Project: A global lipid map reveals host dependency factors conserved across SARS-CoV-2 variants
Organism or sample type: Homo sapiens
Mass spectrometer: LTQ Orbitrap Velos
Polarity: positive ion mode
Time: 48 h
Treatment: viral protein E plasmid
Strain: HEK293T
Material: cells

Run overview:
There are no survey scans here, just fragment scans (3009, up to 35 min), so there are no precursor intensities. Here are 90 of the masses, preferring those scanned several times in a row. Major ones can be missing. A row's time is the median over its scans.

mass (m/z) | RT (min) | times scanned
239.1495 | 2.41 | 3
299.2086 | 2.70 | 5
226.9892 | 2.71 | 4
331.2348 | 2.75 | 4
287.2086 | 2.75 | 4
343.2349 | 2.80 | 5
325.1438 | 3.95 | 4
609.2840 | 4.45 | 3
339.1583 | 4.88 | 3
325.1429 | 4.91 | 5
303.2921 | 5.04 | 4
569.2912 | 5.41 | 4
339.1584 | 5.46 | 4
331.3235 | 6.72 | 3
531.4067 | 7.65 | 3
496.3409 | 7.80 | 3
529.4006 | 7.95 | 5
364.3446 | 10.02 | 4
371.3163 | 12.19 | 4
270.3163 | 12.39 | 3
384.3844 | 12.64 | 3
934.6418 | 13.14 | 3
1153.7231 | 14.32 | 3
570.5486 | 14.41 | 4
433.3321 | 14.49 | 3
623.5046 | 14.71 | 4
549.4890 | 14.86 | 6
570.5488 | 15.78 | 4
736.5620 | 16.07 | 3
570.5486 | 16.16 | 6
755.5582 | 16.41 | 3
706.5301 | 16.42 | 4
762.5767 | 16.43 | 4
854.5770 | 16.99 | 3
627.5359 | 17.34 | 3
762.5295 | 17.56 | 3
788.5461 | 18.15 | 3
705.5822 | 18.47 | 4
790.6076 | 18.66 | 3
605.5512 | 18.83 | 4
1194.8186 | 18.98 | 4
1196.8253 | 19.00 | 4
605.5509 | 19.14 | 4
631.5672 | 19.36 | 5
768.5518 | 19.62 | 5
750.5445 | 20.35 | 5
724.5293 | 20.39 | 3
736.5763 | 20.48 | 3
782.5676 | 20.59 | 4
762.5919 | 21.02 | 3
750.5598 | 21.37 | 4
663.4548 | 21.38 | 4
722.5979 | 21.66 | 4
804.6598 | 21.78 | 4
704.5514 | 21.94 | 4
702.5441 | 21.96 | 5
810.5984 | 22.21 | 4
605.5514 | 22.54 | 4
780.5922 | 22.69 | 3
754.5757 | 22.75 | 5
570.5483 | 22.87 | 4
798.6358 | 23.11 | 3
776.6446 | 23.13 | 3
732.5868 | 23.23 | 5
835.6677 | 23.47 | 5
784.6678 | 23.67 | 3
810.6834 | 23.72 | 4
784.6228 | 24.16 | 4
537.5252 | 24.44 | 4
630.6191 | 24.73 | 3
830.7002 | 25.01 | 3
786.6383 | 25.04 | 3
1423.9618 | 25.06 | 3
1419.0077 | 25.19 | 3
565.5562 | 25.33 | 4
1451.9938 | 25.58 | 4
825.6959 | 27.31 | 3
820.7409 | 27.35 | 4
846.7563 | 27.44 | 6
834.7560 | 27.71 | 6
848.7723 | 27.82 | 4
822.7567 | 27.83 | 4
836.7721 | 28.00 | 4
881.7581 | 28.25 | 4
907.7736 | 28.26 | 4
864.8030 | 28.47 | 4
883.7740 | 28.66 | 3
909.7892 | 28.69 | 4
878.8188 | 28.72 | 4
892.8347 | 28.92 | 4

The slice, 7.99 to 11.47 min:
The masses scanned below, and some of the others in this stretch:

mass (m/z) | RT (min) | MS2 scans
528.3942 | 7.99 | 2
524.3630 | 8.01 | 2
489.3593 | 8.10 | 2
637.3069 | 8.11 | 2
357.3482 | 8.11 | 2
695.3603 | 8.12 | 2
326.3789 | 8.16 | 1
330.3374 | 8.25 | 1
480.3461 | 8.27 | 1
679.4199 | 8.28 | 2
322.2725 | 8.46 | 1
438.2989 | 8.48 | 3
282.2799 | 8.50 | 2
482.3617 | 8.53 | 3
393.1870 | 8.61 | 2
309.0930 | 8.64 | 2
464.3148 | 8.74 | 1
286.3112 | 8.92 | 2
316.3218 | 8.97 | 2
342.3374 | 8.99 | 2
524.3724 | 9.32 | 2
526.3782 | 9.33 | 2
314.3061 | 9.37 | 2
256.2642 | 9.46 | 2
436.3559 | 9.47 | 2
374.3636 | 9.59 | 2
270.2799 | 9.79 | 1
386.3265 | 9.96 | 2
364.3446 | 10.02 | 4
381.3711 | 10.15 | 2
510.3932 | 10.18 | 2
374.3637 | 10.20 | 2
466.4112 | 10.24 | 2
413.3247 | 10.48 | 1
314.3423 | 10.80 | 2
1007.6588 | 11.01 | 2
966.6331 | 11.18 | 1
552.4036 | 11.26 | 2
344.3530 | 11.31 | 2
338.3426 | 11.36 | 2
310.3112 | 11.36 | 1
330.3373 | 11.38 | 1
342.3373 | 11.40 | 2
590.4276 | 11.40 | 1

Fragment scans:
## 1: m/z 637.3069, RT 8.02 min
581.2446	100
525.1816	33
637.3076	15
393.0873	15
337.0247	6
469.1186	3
Candidate ion formulas, none certain: C29H49O15+, score 0.72. The first would be C29H48O15 as [M+H]+. Under C29H49O15+: fragments: 581.2446 C25H41O15+, 525.1816 C21H33O15+, 393.0873 C11H21O15+. Neutral losses: C4H8 to 581.2446.

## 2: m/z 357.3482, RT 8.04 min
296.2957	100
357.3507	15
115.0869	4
Ion C21H45N2O2+, likely [M+H]+ of C21H44N2O2; structure open.
Chance of each structure for C21H44N2O2 [M+H]+: 3-(hexadecanoylamino)-N,N-dimethylpropan-1-amine oxide, CCCCCCCCCCCCCCCC(=O)NCCC[N+](C)(C)[O-] 0.15; N-[3-(2-hydroxyethylamino)propyl]hexadecanamide, CCCCCCCCCCCCCCCC(=O)NCCCNCCO 0.07; not listed 0.78
Annotated peaks: 115.0869 C5H11N2O+; 296.2957 C19H38NO+; 357.3507 C21H45N2O2+ precursor

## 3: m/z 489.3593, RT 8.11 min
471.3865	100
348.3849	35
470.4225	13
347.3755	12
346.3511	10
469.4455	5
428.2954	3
Tentative composition C30H49O5+. A better scan would help confirm this. Much of the strong signal is not assigned to this ion.

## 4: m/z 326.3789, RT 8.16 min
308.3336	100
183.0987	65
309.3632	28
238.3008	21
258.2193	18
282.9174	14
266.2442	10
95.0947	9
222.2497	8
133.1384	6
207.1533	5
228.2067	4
Tentative composition C22H48N+. Much of the strong signal is not assigned to this ion.

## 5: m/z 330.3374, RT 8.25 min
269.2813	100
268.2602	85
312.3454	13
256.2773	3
Tentative composition C20H44NO2+. A better scan would help confirm this.

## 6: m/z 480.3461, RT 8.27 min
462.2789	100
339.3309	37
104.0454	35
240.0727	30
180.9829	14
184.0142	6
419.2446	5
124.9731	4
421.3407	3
Tentative composition C24H51NO6P+. Much of the strong signal is not assigned to this ion.

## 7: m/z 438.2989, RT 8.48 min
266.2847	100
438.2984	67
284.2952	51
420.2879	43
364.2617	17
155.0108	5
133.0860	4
Lipid LPE O-16:1 (C21H44NO6P, [M+H]+), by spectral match.
Annotated peaks: 155.0108 C3H8O5P+; 266.2847 C18H36N+; 284.2952 C18H38NO+; 364.2617 C18H39NO4P+; 420.2879 C21H43NO5P+; 438.2984 C21H45NO6P+ precursor

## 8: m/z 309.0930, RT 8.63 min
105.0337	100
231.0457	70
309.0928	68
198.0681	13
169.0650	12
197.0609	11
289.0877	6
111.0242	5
Formula only (level 4): ion C19H14FO3+; adduct uncertain.
Annotated peaks: 105.0337 C7H5O+; 111.0242 C6H4FO+; 169.0650 C12H9O+; 198.0681 C13H10O2+•; 231.0457 C13H8FO3+; 309.0928 C19H14FO3+ precursor

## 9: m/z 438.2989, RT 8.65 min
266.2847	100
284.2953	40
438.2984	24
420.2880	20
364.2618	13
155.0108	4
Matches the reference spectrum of LPE O-16:1: C21H44NO6P, ion [M+H]+. Double-bond position and branching are not determined.
Annotated peaks: 155.0108 C3H8O5P+; 266.2847 C18H36N+; 284.2953 C18H38NO+; 364.2618 C18H39NO4P+; 420.2880 C21H43NO5P+; 438.2984 C21H45NO6P+ precursor

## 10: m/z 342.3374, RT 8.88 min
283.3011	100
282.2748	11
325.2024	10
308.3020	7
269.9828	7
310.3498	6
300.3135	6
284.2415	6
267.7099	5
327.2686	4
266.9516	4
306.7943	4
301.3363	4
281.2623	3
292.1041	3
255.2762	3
Ion formula C21H44NO2+; adduct and structure open.
Annotated peaks: 283.3011 C19H39O+

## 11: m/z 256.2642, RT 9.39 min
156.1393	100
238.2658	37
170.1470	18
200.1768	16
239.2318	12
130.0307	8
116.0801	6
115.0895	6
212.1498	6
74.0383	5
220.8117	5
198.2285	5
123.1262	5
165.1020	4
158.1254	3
Ion formula C16H34NO+; adduct and structure open.
Annotated peaks: 156.1393 C9H18NO+

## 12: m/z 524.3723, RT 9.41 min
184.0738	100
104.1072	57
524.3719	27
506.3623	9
Level 3: LPC 18:0 | C26H54NO7P | [M+H]+. Branching and the place of the chain on the backbone are not determined.
Annotated peaks: 104.1072 C5H14NO+; 184.0738 C5H15NO4P+; 506.3623 C26H53NO6P+; 524.3719 C26H55NO7P+ precursor

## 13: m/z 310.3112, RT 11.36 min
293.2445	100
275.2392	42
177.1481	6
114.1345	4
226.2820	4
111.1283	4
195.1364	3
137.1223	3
Tentative composition C20H40NO+. A better scan would help confirm this. Much of the strong signal is not assigned to this ion.

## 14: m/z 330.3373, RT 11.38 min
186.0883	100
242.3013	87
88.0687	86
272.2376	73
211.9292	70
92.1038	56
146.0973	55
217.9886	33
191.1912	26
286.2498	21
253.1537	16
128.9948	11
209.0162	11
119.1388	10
Tentative composition C20H44NO2+. Much of the strong signal is not assigned to this ion.

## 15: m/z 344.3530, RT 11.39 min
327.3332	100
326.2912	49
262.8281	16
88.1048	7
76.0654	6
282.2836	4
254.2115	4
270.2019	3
Tentative composition C21H46NO2+. Much of the strong signal is not assigned to this ion.

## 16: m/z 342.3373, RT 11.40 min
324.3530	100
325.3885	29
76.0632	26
Tentative composition C21H44NO2+. Much of the strong signal is not assigned to this ion.

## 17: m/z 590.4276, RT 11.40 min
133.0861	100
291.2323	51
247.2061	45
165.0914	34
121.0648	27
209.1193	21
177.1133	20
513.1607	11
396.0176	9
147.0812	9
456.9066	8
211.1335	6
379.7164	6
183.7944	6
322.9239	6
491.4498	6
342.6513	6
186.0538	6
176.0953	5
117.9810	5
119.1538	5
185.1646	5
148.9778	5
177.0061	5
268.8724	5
[M+NH4]+ of C31H56O9; a weak lead is CCCCCCCCCc1ccc(OCCOCCOCCOCCOCCOCCOCCOCCO)cc1 or something close to it.
Chance of each structure for C31H56O9 [M+NH4]+: CCCCCCCCCc1ccc(OCCOCCOCCOCCOCCOCCOCCOCCO)cc1 0.33; CCC(C)CCC(CC)c1ccc(OCCOCCOCCOCCOCCOCCOCCOCCO)cc1 0.04; CCCCCCC(C)(C)c1ccc(OCCOCCOCCOCCOCCOCCOCCOCCO)cc1 0.04; CCCCC(CCCC)c1ccc(OCCOCCOCCOCCOCCOCCOCCOCCO)cc1 0.03; not listed 0.56
Annotated peaks: 121.0648 C8H9O+; 147.0812 C10H11O+; 165.0914 C10H13O2+; 211.1335 C12H19O3+; 247.2061 C17H27O+; 291.2323 C19H31O2+

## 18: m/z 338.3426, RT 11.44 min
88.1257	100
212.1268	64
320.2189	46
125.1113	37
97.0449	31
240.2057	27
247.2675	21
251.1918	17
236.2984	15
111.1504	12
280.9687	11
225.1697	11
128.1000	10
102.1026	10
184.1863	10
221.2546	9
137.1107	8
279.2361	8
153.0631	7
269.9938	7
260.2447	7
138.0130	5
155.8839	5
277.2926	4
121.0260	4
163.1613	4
Tentative composition C22H44NO+. A better scan would help confirm this. Much of the strong signal is not assigned to this ion.

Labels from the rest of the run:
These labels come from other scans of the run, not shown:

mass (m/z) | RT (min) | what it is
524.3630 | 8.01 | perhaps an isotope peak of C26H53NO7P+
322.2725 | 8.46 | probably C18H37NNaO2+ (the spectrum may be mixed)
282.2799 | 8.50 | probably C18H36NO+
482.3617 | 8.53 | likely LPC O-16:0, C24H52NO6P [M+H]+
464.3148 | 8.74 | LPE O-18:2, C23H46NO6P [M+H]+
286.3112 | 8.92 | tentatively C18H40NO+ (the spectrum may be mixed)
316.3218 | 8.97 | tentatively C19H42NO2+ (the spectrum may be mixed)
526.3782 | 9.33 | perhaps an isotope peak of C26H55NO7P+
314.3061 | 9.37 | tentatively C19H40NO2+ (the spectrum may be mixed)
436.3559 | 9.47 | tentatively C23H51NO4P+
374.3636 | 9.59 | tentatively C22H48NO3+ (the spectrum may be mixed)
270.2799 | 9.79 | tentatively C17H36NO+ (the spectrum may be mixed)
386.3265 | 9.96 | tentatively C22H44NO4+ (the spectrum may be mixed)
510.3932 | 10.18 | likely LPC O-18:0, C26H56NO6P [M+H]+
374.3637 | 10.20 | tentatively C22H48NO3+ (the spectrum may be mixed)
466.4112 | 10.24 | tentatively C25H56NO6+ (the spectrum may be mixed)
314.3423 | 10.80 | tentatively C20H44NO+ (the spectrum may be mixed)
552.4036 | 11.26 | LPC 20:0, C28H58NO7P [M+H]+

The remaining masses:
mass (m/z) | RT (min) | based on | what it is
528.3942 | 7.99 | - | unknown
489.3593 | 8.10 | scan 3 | tentatively C30H49O5+ (the spectrum may be mixed)
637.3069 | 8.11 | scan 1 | unknown
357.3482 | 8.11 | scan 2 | probably C21H44N2O2 [M+H]+
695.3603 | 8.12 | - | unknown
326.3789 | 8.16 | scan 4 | tentatively C22H48N+ (the spectrum may be mixed)
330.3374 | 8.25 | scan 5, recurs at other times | tentatively C20H44NO2+ (perhaps background, or a peak's tail)
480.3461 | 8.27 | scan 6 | tentatively C24H51NO6P+ (the spectrum may be mixed)
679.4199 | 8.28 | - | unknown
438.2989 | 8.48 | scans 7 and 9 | putatively LPE O-16:1, C21H44NO6P [M+H]+
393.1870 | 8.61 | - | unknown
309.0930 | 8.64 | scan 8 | C19H14FO3+
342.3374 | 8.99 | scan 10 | C21H44NO2+
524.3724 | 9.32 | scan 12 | LPC 18:0, C26H54NO7P [M+H]+
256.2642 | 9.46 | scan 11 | C16H34NO+
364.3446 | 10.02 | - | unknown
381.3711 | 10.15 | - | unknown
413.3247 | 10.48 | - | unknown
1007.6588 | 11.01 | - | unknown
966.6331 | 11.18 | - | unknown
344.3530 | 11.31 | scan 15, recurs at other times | tentatively C21H46NO2+ (the spectrum may be mixed) (perhaps background, or a peak's tail)
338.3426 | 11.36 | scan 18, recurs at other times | tentatively C22H44NO+ (the spectrum may be mixed) (perhaps background, or a peak's tail)
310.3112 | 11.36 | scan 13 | tentatively C20H40NO+ (the spectrum may be mixed)
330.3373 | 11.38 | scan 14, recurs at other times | tentatively C20H44NO2+ (the spectrum may be mixed) (perhaps background, or a peak's tail)
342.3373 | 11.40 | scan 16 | tentatively C21H44NO2+ (the spectrum may be mixed)
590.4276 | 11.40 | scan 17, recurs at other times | tentatively CCCCCCCCCc1ccc(OCCOCCOCCOCCOCCOCCOCCOCCO)cc1 or an isomer, C31H56O9 [M+NH4]+, usually a lab contaminant (perhaps background, or a peak's tail)